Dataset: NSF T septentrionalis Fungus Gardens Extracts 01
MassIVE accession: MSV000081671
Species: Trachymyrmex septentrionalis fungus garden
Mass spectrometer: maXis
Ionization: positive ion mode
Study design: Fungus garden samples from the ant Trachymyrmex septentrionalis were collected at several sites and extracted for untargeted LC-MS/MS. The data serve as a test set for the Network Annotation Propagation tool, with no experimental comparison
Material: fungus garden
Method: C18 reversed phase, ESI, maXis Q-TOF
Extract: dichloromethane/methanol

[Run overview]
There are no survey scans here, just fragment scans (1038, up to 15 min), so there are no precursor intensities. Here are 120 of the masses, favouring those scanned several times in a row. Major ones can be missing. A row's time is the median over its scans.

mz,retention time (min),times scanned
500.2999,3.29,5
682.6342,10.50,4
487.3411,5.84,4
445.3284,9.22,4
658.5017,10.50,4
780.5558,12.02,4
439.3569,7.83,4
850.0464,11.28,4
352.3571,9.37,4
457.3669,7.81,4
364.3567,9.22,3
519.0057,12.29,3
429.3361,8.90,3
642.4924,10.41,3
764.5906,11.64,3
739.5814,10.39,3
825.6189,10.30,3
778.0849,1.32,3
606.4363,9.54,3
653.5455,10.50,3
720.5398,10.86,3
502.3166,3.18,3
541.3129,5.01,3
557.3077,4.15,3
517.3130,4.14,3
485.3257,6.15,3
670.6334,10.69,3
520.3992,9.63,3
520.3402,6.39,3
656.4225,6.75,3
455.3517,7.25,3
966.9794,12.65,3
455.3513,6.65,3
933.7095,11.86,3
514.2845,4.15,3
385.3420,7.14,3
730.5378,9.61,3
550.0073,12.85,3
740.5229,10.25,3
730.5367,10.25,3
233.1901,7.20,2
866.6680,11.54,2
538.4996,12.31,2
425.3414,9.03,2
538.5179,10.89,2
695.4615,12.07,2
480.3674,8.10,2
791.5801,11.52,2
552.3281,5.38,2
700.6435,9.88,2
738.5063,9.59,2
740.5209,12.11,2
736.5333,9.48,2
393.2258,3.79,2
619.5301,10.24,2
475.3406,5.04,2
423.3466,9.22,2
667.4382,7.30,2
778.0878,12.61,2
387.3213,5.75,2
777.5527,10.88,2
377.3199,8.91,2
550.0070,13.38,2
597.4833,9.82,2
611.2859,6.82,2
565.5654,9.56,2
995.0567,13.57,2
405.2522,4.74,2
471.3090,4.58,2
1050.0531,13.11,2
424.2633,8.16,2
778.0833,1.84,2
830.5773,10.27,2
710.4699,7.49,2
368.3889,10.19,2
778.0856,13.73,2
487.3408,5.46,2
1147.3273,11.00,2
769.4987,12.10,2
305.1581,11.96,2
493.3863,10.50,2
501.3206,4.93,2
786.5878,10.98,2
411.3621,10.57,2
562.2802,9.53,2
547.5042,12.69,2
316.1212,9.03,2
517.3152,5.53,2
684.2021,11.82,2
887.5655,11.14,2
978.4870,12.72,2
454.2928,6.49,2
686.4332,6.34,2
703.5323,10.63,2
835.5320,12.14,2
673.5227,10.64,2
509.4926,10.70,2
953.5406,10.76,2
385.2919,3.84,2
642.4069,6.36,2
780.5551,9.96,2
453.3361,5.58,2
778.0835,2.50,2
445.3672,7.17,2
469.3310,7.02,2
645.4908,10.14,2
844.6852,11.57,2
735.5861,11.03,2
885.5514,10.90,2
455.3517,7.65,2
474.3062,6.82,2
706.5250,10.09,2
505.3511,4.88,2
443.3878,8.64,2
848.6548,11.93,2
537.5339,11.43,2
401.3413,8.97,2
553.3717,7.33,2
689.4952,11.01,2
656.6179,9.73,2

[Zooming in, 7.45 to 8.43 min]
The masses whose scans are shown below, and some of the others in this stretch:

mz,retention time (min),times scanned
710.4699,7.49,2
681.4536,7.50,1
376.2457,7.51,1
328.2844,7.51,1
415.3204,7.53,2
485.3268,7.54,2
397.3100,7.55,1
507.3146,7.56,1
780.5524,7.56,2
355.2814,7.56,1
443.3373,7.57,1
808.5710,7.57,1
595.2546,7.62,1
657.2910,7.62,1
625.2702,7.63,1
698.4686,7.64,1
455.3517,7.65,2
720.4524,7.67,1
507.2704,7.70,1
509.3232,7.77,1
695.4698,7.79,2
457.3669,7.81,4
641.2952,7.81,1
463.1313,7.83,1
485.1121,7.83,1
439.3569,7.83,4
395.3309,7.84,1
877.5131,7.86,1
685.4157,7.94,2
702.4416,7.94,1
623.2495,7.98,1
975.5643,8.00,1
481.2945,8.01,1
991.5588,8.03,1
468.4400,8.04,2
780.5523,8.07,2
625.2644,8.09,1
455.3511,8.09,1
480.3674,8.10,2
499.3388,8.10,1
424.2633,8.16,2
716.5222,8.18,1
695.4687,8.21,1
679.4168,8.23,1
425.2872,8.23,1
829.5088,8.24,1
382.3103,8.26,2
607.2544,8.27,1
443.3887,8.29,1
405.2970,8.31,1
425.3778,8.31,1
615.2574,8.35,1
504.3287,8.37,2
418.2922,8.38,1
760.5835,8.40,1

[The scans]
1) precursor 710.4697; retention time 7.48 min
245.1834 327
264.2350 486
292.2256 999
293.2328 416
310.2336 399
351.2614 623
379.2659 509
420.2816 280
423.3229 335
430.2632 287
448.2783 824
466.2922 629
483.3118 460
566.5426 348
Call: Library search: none. No formula scored well.

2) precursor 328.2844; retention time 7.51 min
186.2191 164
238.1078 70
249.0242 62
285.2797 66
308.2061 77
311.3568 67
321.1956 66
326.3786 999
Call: Composition C19H38NO3+; not identified further. Some main peaks are unassigned, so the spectrum may be mixed.

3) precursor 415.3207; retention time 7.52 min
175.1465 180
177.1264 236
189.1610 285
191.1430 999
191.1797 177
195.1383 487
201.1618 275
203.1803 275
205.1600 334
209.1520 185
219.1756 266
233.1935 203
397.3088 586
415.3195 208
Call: Composition C27H43O3+; not identified further. (p = 0.99).
Fragment ions:
  177.1264 C12H17O+
  191.1430 C13H19O+
  191.1797 C14H23+
  195.1383 C12H19O2+
  397.3088 C27H41O2+ (loss of H2O)
  415.3195 C27H43O3+ precursor

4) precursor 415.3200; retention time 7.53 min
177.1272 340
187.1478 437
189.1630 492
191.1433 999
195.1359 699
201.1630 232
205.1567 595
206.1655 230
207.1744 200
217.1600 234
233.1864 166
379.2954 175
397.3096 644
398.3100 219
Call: Composition C27H43O3+; not identified further. A better scan would help confirm this. (p = 0.97).
Fragment ions:
  177.1272 C12H17O+
  187.1478 C14H19+
  189.1630 C14H21+
  191.1433 C13H19O+
  201.1630 C15H21+
  206.1655 C14H22O+•
  207.1744 C14H23O+
  397.3096 C27H41O2+ (loss of H2O)

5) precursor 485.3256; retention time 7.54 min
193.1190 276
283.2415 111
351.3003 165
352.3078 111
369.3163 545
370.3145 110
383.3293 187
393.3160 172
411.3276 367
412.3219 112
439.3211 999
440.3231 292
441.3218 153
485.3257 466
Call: C30H45O5+; most likely C30H44O5 as [M+H]+. No structure assigned. (p = 0.73).
Fragment ions:
  283.2415 C21H31+
  369.3163 C26H41O+ (loss of C4H4O4)
  383.3293 C27H43O+ (loss of C3H2O4)
  393.3160 C28H41O+ (loss of C2H4O4)
  439.3211 C29H43O3+ (loss of CH2O2)
  485.3257 C30H45O5+ precursor
Chance of each structure:
  Medicagenic acid, CC1(C)CCC2(C(=O)O)CCC3(C)C(=CCC4C5(C)CC(O)C(O)C(C)(C(=O)O)C5CCC43C)C2C1 as [M+H-H2O]+ 6%
  CC1CCC2(C(=O)O)CCC3(C(=O)O)C(=CCC4C5(C)CCC(=O)C(C)(C)C5CCC43C)C2C1C as [M+H]+ 5%
  C=C(C)C1CCC2(C(=O)O)CCC3(C(=O)O)C(CCC4C5(C)CCC(=O)C(C)(C)C5CCC43C)C12 as [M+H]+ 4%
  something else 85%

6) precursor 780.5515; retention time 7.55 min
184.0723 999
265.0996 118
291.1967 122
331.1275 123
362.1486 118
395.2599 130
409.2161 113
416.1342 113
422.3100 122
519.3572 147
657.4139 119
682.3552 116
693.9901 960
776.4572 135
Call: Lipid: PC 36:5 (C44H78NO8P, [M+H]+). Only the total of carbons and double bonds is known.
Fragment ions:
  184.0723 C5H15NO4P+
  362.1486 C16H27O7P+•
  409.2161 C29H29O2+
  519.3572 C31H52O4P+

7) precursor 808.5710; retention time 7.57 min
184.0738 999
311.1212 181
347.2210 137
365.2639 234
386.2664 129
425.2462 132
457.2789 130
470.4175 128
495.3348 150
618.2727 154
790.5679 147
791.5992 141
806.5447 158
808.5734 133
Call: Best ion formula, uncertain: C42H83NO11P+. A better scan would help confirm this.

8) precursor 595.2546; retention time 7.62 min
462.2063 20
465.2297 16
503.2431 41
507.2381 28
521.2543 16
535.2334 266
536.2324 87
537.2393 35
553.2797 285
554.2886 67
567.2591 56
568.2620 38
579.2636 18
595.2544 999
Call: C34H35N4O6+; most likely C34H34N4O6 as [M+H]+. No structure assigned. (p = 0.79). Likely class: Tetrapyrroles and derivatives.
Fragment ions:
  462.2063 C31H28NO3+ (loss of C3H7N3O3)
  507.2381 C31H31N4O3+ (loss of C3H4O3)
  521.2543 C32H33N4O3+ (loss of C2H2O3)
  535.2334 C32H31N4O4+ (loss of C2H4O2)
  536.2324 C33H32N2O5+•
  567.2591 C33H35N4O5+ (loss of CO)
  595.2544 C34H35N4O6+ precursor

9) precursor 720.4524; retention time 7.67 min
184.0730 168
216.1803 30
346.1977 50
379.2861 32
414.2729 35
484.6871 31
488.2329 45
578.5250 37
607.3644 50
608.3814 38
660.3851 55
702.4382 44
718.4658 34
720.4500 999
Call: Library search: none. No formula scored well.

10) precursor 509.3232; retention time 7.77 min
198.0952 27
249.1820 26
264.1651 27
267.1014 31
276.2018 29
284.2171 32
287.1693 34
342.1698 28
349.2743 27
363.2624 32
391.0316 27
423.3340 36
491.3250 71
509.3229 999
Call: Best ion formula, uncertain: C30H46NaO5+. A better scan would help confirm this.

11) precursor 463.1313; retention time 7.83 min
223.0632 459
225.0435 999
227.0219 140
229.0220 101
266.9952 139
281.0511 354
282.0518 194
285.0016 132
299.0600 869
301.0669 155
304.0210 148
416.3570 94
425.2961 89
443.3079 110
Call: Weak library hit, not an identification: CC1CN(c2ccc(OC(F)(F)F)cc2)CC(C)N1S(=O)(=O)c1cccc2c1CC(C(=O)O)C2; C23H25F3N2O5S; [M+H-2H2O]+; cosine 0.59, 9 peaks. No formula scored well.

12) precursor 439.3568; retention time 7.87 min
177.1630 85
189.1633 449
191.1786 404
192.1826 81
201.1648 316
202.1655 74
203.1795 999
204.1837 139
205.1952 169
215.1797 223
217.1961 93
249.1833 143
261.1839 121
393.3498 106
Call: Composition C30H47O2+; not identified further. (p = 1.00). Likely class: Prenol lipids.
Fragment ions:
  177.1630 C13H21+
  189.1633 C14H21+
  191.1786 C14H23+
  203.1795 C15H23+
  205.1952 C15H25+
  215.1797 C16H23+
  261.1839 C17H25O2+ (loss of C13H22)
  393.3498 C29H45+ (loss of CH2O2)

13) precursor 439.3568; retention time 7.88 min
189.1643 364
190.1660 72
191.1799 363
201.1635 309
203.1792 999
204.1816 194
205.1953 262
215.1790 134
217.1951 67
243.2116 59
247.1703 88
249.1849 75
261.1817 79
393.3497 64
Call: Composition C30H47O2+; not identified further. (p = 1.00). Likely class: Prenol lipids.
Fragment ions:
  189.1643 C14H21+
  191.1799 C14H23+
  201.1635 C15H21+
  203.1792 C15H23+
  205.1953 C15H25+
  215.1790 C16H23+
  217.1951 C16H25+
  243.2116 C18H27+ (loss of C12H20O2)
  249.1849 C16H25O2+ (loss of C14H22)
  393.3497 C29H45+ (loss of CH2O2)

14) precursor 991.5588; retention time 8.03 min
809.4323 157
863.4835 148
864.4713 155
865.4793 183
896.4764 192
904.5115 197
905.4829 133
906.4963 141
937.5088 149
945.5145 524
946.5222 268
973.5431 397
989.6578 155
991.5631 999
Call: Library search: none. No formula scored well. Precursor loses C2H6O to 945.5145.

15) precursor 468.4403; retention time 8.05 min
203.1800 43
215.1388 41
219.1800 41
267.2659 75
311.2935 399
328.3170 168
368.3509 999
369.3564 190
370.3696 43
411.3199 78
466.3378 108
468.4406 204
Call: Composition C29H58NO3+; not identified further. (p = 0.94).
Fragment ions:
  203.1800 C15H23+
  311.2935 C20H39O2+ (loss of C9H19NO)
  368.3509 C23H46NO2+ (loss of C6H12O)
  468.4406 C29H58NO3+ precursor

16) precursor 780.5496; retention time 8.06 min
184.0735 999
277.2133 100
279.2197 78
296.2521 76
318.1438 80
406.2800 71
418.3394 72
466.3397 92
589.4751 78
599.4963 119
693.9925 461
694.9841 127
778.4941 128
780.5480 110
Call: PC 36:5, C44H78NO8P, [M+H]+; phosphatidylcholine by its class-specific fragments. Sum composition; the individual chains are not resolved.
Fragment ions:
  184.0735 C5H15NO4P+
  589.4751 C37H66O3P+ (loss of C7H13NO5)
  780.5480 C44H79NO8P+ precursor

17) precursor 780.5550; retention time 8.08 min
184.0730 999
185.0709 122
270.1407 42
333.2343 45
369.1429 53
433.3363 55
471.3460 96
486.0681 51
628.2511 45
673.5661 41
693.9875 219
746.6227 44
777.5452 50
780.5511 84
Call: phosphatidylcholine; PC 36:5; C44H78NO8P; [M+H]+. Only the total of carbons and double bonds is known.
Fragment ions:
  184.0730 C5H15NO4P+
  673.5661 C43H78O3P+ (loss of CHNO5)
  780.5511 C44H79NO8P+ precursor

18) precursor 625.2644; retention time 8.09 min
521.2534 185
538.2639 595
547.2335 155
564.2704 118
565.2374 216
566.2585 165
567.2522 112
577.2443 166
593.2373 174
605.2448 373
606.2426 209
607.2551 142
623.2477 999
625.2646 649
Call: Best ion formula, uncertain: C35H37N4O7+. A better scan would help confirm this.

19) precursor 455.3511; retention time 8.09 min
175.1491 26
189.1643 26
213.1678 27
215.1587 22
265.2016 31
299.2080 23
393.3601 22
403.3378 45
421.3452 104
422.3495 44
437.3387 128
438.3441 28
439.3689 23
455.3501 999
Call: C30H47O3+; most likely C30H46O3 as [M+H]+. No structure assigned.

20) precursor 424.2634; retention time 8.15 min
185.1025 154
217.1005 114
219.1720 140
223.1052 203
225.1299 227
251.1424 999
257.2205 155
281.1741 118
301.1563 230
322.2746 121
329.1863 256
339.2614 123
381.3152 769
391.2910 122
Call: Composition C30H34NO+; not identified further. A better scan would help confirm this. Some main peaks are unassigned, so the spectrum may be mixed.

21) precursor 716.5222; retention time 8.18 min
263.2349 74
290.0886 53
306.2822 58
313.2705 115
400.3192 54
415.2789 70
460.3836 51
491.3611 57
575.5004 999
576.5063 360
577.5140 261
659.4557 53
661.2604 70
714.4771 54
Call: [M+H]+ of PE 34:2, C39H74NO8P (rule-based lipid annotation).
Fragment ions:
  575.5004 C37H67O4+ (loss of C2H8NO4P)

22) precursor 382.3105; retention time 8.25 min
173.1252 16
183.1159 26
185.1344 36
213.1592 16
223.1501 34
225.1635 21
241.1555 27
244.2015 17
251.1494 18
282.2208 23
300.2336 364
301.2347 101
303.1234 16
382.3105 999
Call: Best ion formula, uncertain: C26H40NO+. A better scan would help confirm this.

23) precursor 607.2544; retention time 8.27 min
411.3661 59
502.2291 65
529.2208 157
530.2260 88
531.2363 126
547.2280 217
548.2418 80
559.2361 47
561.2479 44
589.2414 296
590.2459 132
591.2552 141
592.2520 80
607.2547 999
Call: C35H35N4O6+; most likely C35H34N4O6 as [M+H]+. No structure assigned.

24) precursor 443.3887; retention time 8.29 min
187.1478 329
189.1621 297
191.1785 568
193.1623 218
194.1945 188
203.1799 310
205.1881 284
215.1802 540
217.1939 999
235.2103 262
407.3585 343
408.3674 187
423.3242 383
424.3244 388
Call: Composition C30H51O2+; not identified further. Some main peaks are unassigned, so the spectrum may be mixed.

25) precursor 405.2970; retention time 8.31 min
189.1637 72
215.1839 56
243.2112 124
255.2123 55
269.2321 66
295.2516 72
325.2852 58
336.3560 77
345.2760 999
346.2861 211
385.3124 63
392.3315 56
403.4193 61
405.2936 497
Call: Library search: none. No formula scored well. Precursor loses C2H4O2 to 345.2760.

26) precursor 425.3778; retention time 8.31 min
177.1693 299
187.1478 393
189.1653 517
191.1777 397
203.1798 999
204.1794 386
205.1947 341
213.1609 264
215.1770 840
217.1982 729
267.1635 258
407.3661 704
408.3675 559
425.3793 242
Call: Composition C30H49O+; not identified further. Some main peaks are unassigned, so the spectrum may be mixed.

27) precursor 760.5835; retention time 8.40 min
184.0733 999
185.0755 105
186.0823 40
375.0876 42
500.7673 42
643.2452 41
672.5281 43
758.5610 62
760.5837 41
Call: [M+H]+ of PC 34:1, C42H82NO8P (rule-based lipid annotation). Sum composition; the individual chains are not resolved.
Fragment ions:
  184.0733 C5H15NO4P+
  760.5837 C42H83NO8P+ precursor

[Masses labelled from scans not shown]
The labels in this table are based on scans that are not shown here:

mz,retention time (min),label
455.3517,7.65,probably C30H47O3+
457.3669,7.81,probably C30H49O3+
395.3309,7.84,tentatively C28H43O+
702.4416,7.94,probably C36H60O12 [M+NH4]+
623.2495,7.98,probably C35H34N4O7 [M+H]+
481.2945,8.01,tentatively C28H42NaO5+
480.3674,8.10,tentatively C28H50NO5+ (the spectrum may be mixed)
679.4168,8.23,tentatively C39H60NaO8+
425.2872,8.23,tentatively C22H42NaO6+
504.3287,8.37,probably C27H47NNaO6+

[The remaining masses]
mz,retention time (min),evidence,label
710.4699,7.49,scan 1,no label
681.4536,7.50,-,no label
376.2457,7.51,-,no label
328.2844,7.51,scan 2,probably C19H38NO3+ (the spectrum may be mixed)
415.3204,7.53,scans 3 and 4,C27H43O3+
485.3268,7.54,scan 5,probably C30H44O5 [M+H]+
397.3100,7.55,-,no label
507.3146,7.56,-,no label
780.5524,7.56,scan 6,"PC 36:5, C44H78NO8P [M+H]+"
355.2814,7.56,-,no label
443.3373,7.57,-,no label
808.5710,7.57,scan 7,tentatively C42H83NO11P+
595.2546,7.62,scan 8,probably C34H34N4O6 [M+H]+
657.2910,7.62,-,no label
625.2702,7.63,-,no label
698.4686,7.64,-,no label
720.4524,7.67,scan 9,no label
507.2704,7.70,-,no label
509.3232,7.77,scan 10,tentatively C30H46NaO5+
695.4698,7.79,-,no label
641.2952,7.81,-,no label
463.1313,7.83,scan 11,no label
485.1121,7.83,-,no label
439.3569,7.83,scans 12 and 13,C30H47O2+
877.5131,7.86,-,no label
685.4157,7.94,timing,probably [M+H]+ of the molecule that gives 702.4416 (C36H60O12)
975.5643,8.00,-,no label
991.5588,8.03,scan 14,no label
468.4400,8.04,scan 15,C29H58NO3+
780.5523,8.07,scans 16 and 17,"PC 36:5, C44H78NO8P [M+H]+"
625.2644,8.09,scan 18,tentatively C35H37N4O7+
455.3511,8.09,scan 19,probably C30H46O3 [M+H]+
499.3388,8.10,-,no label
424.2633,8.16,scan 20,probably C30H34NO+ (the spectrum may be mixed)
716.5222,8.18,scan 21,"PE 34:2, C39H74NO8P [M+H]+"
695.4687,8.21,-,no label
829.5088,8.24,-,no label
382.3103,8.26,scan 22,tentatively C26H40NO+
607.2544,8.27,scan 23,probably C35H34N4O6 [M+H]+
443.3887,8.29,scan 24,probably C30H51O2+ (the spectrum may be mixed)
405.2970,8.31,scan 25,no label
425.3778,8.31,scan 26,probably C30H49O+ (the spectrum may be mixed)
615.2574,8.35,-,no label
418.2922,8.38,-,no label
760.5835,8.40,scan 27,"PC 34:1, C42H82NO8P [M+H]+"

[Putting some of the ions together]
- At 7.94 min, 2 masses probably come from one molecule, C36H60O12: 702.4416 [M+NH4]+ and 685.4157 [M+H]+.